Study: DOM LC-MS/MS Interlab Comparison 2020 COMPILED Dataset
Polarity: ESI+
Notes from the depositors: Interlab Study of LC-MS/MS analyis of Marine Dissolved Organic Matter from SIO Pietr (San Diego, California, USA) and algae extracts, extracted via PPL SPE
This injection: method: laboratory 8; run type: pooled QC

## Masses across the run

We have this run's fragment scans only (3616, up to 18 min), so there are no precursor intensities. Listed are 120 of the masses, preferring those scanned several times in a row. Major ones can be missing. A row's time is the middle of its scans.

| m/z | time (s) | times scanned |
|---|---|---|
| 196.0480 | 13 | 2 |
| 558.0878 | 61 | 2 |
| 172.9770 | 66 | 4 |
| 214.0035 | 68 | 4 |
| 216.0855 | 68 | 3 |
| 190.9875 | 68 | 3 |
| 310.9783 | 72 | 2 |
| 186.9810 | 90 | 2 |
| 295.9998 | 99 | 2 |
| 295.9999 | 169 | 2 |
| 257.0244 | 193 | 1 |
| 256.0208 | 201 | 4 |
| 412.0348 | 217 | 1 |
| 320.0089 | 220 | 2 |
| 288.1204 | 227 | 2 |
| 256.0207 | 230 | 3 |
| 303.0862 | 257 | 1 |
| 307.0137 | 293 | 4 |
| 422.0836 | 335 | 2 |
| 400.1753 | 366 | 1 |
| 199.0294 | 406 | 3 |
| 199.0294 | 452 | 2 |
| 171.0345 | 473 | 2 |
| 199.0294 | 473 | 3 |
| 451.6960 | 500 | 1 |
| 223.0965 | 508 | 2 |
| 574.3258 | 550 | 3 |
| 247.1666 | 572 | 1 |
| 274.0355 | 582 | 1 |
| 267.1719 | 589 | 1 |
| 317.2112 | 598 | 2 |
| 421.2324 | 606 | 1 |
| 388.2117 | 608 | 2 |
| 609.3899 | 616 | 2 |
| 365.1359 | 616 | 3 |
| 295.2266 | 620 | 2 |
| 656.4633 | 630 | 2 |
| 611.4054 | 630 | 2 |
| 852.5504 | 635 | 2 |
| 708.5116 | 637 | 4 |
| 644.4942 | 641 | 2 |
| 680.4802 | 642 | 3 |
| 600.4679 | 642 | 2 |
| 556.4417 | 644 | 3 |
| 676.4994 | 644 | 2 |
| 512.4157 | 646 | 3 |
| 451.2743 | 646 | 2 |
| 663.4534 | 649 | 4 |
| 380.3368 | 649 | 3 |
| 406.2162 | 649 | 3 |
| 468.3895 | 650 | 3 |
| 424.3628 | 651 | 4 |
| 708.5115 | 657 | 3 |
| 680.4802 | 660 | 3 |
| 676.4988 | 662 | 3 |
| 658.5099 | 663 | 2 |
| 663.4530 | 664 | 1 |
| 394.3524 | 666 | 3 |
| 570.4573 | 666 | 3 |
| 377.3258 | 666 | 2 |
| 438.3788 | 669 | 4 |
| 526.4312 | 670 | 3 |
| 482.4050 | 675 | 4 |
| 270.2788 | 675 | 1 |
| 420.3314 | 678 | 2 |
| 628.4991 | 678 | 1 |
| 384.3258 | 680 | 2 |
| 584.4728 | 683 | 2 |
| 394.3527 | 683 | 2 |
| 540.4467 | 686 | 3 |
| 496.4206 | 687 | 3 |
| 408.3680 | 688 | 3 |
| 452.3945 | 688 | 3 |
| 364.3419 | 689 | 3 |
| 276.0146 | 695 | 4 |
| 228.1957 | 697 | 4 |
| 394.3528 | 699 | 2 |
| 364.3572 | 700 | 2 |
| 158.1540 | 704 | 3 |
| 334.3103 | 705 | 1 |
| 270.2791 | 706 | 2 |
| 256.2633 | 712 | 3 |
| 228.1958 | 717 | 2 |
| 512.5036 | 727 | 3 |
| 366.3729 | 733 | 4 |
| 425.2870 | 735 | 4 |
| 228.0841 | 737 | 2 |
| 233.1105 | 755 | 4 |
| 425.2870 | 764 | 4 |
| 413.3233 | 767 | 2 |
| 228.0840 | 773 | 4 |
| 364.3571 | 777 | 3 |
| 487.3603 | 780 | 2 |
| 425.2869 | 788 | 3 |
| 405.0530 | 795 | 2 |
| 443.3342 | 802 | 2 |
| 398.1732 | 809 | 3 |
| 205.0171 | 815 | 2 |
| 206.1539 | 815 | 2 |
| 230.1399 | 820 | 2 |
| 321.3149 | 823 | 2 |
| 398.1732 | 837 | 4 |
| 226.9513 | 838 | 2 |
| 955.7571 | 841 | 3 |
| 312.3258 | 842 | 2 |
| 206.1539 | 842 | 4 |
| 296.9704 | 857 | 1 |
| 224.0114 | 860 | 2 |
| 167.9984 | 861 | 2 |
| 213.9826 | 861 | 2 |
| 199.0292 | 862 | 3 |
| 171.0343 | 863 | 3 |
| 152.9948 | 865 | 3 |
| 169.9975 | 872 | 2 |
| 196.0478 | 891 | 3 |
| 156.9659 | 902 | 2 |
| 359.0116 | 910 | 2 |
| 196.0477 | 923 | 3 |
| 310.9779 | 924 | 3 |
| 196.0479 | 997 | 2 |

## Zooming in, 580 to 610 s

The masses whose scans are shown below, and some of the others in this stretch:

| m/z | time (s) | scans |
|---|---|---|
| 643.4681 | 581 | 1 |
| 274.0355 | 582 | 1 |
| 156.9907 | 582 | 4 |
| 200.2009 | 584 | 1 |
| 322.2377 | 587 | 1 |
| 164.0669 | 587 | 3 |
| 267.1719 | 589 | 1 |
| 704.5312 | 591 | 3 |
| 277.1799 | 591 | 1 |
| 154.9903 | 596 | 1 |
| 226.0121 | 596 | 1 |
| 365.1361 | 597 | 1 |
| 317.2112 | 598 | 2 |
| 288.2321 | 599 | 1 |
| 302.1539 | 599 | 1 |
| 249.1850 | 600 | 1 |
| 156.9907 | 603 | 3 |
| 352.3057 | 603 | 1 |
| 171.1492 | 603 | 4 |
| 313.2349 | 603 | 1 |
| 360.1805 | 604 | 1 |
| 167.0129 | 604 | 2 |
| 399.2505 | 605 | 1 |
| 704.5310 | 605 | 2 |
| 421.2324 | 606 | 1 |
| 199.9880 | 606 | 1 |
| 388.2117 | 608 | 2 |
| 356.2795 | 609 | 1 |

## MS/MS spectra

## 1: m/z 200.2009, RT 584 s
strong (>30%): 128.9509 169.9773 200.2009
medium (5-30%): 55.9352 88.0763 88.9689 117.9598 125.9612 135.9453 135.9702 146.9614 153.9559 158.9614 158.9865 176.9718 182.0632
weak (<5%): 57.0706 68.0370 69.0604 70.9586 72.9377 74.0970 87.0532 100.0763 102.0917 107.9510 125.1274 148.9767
Ion C12H26NO+, likely [M+H]+ of C12H25NO; structure open. Much of the strong signal is not assigned to this ion.

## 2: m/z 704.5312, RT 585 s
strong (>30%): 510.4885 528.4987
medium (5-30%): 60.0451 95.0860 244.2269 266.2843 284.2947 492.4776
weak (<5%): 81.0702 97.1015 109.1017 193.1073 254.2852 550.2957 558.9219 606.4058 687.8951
Tentatively Alpha-Galactouronosylceramide II, CCCCCCCCCCCCCCCC(O)C(COC1OC(C(=O)O)C(O)C(O)C1O)NC(=O)C(O)CCCCCCCCCCCC or a related isomer (C38H73NO10, [M+H]+). Likely class: Sphingolipids.
Fragment ions: 60.0451 C2H6NO+; 95.0860 C7H11+; 244.2269 C14H30NO2+; 266.2843 C18H36N+; 284.2947 C18H38NO+; 492.4776 C32H62NO2+; 510.4885 C32H64NO3+; 528.4987 C32H66NO4+

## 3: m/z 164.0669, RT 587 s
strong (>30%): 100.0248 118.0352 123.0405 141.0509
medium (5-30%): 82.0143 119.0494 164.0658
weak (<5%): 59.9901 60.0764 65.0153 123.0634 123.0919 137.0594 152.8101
Reads as magnesium adduct ion (MgC6H10N3O+).

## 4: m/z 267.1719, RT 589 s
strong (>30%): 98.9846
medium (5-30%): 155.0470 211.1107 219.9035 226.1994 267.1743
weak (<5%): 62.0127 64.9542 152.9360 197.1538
Tentatively Tributyl phosphate, CCCCOP(=O)(OCCCC)OCCCC (C12H27O4P, [M+H]+). Likely class: Organic phosphoric acids and derivatives.
Fragment ions: 98.9846 H4O4P+; 155.0470 C4H12O4P+; 211.1107 C8H20O4P+ (loss of C4H8); 267.1743 C12H28O4P+ precursor
Candidates for C12H27O4P [M+H]+, with the chance of each: Tributyl phosphate, CCCCOP(=O)(OCCCC)OCCCC 64%; Triisobutyl phosphate, CC(C)COP(=O)(OCC(C)C)OCC(C)C 6%; other 30%

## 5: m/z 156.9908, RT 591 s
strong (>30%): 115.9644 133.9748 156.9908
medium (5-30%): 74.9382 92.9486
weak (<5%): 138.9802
Reads as inorganic or metal-containing ion.

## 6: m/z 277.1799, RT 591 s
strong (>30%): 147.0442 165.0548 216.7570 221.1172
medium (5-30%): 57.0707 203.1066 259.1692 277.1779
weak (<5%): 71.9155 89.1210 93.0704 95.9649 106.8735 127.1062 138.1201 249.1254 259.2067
Tentatively 3,5-Di-tert-butyl-4-hydroxycinnamic acid, (E)-, CC(C)(C)c1cc(C=CC(=O)O)cc(C(C)(C)C)c1O (C17H24O3, [M+H]+). Likely class: Cinnamic acids and derivatives.
Fragment ions: 57.0707 C4H9+; 147.0442 C9H7O2+; 165.0548 C9H9O3+; 203.1066 C13H15O2+ (loss of C4H10O); 221.1172 C13H17O3+ (loss of C4H8); 259.1692 C17H23O2+ (loss of H2O); 277.1779 C17H25O3+ precursor
Candidates for C17H24O3 [M+H]+, with the chance of each: 3,5-Di-tert-butyl-4-hydroxycinnamic acid, (E)-, CC(C)(C)c1cc(C=CC(=O)O)cc(C(C)(C)C)c1O 69%; 6,8-ditert-butyl-2-hydroxy-2,3-dihydrochromen-4-one, CC(C)(C)c1cc2c(c(C(C)(C)C)c1)OC(O)CC2=O 4%; other 27%

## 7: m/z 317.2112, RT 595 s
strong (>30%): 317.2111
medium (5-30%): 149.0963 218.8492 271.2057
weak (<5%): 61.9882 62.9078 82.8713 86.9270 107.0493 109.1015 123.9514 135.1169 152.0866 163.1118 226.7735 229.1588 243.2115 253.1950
Ion C20H29O3+, likely [M+H]+ of C20H28O3; structure open.
Fragment ions: 107.0493 C7H7O+; 109.1015 C8H13+; 135.1169 C10H15+; 149.0963 C10H13O+; 163.1118 C11H15O+; 229.1588 C16H21O+ (loss of C4H8O2); 243.2115 C18H27+ (loss of C2H2O3); 253.1950 C19H25+ (loss of CH2O2 + H2O); 271.2057 C19H27O+ (loss of CH2O2); 317.2111 C20H29O3+ precursor
Candidates, with the chance of each: 12-Hydroxydehydroabietic Acid, CC(C)c1cc2c(cc1O)C1(C)CCCC(C)(C(=O)O)C1CC2 as [M+H]+ 29%; CC(C)C1(O)C=C2C(=O)CC3C(C)(C(=O)O)CCCC3(C)C2CC1 as [M+H-H2O]+ 6%; other 65%

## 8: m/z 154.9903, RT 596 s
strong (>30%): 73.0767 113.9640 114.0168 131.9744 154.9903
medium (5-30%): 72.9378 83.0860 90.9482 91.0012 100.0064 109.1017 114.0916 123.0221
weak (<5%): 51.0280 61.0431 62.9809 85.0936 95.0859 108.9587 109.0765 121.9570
Reads as iron adduct ion (FeC4H7N2O+).

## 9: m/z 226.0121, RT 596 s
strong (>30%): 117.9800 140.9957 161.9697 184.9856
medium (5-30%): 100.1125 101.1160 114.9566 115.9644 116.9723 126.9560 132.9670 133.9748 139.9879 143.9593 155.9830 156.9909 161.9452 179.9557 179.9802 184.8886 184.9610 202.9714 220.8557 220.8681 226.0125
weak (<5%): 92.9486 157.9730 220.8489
Reads as inorganic or metal-containing ion.

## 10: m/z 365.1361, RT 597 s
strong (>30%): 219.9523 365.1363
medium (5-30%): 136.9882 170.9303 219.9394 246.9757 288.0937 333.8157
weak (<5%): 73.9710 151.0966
Composition C20H22NaO5+; not identified further. Another ion of the same compound would help confirm this.

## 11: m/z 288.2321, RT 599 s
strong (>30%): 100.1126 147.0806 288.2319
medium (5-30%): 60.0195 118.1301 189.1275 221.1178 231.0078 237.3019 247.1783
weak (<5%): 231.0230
Composition C19H30NO+; not identified further.
Fragment ions: 100.1126 C6H14N+; 147.0806 C10H11O+; 189.1275 C13H17O+ (loss of C6H13N); 288.2319 C19H30NO+ precursor

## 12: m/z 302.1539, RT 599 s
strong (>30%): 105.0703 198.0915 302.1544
Ion C21H20NO+, likely [M+H]+ of C21H19NO; structure open.
Fragment ions: 105.0703 C8H9+; 198.0915 C13H12NO+; 302.1544 C21H20NO+ precursor

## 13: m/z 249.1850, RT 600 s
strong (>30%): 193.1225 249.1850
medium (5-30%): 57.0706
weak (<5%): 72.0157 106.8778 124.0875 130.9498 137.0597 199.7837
Likely 3',5'-Bis(tert-butyl)-4'-hydroxyacetophenone, CC(=O)c1cc(C(C)(C)C)c(O)c(C(C)(C)C)c1 (C16H24O2, [M+H]+).
Fragment ions: 57.0706 C4H9+ from *C(C)(C)C; 137.0597 C8H9O2+; 193.1225 C12H17O2+ from *c1cc(C(C)=O)cc(C(C)(C)C)c1O; 249.1850 C16H25O2+ precursor
Candidates for C16H24O2 [M+H]+, with the chance of each: 3',5'-Bis(tert-butyl)-4'-hydroxyacetophenone, CC(=O)c1cc(C(C)(C)C)c(O)c(C(C)(C)C)c1 75%; 1-(3,5-ditert-butyl-2-hydroxyphenyl)ethanone, CC(=O)c1cc(C(C)(C)C)cc(C(C)(C)C)c1O 3%; 7-tert-butyl-2,2,8-trimethyl-3,4-dihydrochromen-6-ol, Cc1c2c(cc(O)c1C(C)(C)C)CCC(C)(C)O2 3%; other 19%

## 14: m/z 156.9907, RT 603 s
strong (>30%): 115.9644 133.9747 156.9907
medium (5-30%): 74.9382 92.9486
Reads as inorganic or metal-containing ion.

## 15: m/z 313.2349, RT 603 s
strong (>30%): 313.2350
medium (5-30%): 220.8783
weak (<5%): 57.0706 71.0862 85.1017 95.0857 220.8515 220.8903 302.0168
Composition C16H34NaO4+; not identified further. Another ion of the same compound would help confirm this.

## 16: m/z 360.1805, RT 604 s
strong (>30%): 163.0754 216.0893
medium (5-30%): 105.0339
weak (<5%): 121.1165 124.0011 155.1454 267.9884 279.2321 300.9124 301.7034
Best ion formula, uncertain: C20H26NO5+.
Fragment ions: 105.0339 C7H5O+; 163.0754 C10H11O2+

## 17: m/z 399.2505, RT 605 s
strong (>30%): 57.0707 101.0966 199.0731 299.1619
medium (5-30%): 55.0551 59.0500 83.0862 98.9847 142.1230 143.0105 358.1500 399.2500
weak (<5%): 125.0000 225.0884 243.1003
C18H39O7P, seen as [M+H]+; assigned to Tri(butoxyethyl)phosphate, CCCCOCCOP(=O)(OCCOCCCC)OCCOCCCC. Likely class: Organic phosphoric acids and derivatives.
Fragment ions: 55.0551 C4H7+; 57.0707 C4H9+ from *CCCC; 59.0500 C3H7O+; 83.0862 C6H11+; 98.9847 H4O4P+; 101.0966 C6H13O+ from *CCOCCCC; 143.0105 C2H8O5P+; 199.0731 C6H16O5P+; 225.0884 C8H18O5P+; 299.1619 C12H28O6P+ from *OP(=O)(OCCOCCCC)OCCOCCCC; 399.2500 C18H40O7P+ precursor
Candidates for C18H39O7P [M+H]+, with the chance of each: Tri(butoxyethyl)phosphate, CCCCOCCOP(=O)(OCCOCCCC)OCCOCCCC 97%; other 3%

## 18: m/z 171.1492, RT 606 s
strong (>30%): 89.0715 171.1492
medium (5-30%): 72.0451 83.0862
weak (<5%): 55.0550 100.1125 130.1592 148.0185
Ion C9H19N2O+, likely [M+H]+ of C9H18N2O; structure open.
Fragment ions: 72.0451 C3H6NO+ (loss of C6H13N); 83.0862 C6H11+ (loss of C3H8N2O); 89.0715 C3H9N2O+ (loss of C6H10); 171.1492 C9H19N2O+ precursor
Candidates for C9H18N2O [M+H]+, with the chance of each: 3-Cyclohexyl-1,1-dimethylurea, CN(C)C(=O)NC1CCCCC1 28%; other 72%

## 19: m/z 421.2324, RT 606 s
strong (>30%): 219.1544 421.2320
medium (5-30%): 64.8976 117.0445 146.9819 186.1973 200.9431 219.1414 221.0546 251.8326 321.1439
Elutes with scan 17, and the two masses fit one molecule, C18H39O7P, as [M+H]+ there and [M+Na]+ here. The ion is then C18H39NaO7P+.

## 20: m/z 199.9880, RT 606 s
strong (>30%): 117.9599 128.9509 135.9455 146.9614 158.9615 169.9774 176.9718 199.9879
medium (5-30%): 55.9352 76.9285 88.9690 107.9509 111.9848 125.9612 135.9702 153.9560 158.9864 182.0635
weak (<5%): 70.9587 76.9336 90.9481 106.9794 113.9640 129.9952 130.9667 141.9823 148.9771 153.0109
Reads as inorganic or metal-containing ion.

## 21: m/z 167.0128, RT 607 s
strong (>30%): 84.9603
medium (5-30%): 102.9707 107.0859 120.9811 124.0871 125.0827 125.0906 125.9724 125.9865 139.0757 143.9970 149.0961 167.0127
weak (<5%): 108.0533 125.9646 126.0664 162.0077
Reads as inorganic or metal-containing ion.

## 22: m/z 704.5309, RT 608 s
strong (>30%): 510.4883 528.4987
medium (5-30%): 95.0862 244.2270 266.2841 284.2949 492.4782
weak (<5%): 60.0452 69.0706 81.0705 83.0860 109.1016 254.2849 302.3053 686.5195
Tentatively Alpha-Galactouronosylceramide II, CCCCCCCCCCCCCCCC(O)C(COC1OC(C(=O)O)C(O)C(O)C1O)NC(=O)C(O)CCCCCCCCCCCC or a related isomer (C38H73NO10, [M+H]+). Likely class: Sphingolipids.
Fragment ions: 60.0452 C2H6NO+; 81.0705 C6H9+; 95.0862 C7H11+; 244.2270 C14H30NO2+; 266.2841 C18H36N+; 284.2949 C18H38NO+; 492.4782 C32H62NO2+; 510.4883 C32H64NO3+; 528.4987 C32H66NO4+

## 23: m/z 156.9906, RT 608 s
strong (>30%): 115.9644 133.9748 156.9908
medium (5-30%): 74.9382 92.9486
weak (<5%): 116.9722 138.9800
Reads as inorganic or metal-containing ion.

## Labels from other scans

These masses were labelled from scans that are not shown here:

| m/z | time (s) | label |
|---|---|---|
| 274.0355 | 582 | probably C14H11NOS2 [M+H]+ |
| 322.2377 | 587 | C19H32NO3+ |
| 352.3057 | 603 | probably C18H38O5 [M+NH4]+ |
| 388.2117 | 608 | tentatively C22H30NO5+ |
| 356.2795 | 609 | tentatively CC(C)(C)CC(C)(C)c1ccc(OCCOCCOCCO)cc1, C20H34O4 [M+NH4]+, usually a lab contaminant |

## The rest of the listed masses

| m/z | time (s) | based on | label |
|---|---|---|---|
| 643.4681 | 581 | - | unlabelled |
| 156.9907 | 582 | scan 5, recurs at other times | probably an inorganic or metal-containing ion (perhaps background, or a peak's tail) |
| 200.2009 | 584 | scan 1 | probably C12H25NO [M+H]+ (the spectrum may be mixed) |
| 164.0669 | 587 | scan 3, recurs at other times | probably a magnesium adduct ion (perhaps background, or a peak's tail) |
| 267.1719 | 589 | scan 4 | tentatively Tributyl phosphate, C12H27O4P [M+H]+, usually a lab contaminant |
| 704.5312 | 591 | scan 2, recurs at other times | tentatively Alpha-Galactouronosylceramide II or an isomer, C38H73NO10 [M+H]+ (perhaps background, or a peak's tail) |
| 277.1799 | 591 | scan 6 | tentatively 3,5-Di-tert-butyl-4-hydroxycinnamic acid, (E)-, C17H24O3 [M+H]+, usually a lab contaminant |
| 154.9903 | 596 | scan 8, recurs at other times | probably an iron adduct ion (perhaps background, or a peak's tail) |
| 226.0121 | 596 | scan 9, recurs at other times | probably an inorganic or metal-containing ion (perhaps background, or a peak's tail) |
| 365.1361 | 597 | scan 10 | probably C20H22NaO5+ |
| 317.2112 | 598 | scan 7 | probably C20H28O3 [M+H]+ |
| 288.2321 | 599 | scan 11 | C19H30NO+ |
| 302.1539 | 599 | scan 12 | probably C21H19NO [M+H]+ |
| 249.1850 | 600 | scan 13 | likely 3',5'-Bis(tert-butyl)-4'-hydroxyacetophenone, C16H24O2 [M+H]+, usually a lab contaminant |
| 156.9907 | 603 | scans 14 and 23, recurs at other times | probably an inorganic or metal-containing ion (perhaps background, or a peak's tail) |
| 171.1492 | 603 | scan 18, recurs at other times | probably C9H18N2O [M+H]+ (perhaps background, or a peak's tail) |
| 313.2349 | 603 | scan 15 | probably C16H34NaO4+ |
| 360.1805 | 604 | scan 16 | tentatively C20H26NO5+ |
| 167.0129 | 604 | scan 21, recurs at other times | probably an inorganic or metal-containing ion (perhaps background, or a peak's tail) |
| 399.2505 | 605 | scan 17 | Tri(butoxyethyl)phosphate, C18H39O7P [M+H]+, usually a lab contaminant |
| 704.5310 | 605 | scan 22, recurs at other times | tentatively Alpha-Galactouronosylceramide II or an isomer, C38H73NO10 [M+H]+ (perhaps background, or a peak's tail) |
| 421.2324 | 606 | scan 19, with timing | probably [M+Na]+ of the molecule that gives 399.2505 (Tri(butoxyethyl)phosphate), usually a lab contaminant |
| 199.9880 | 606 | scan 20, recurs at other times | probably an inorganic or metal-containing ion (perhaps background, or a peak's tail) |

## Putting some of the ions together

- At 605 s, 2 masses probably come from one molecule, Tri(butoxyethyl)phosphate (C18H39O7P), usually a lab contaminant: 399.2505 [M+H]+ and 421.2324 [M+Na]+.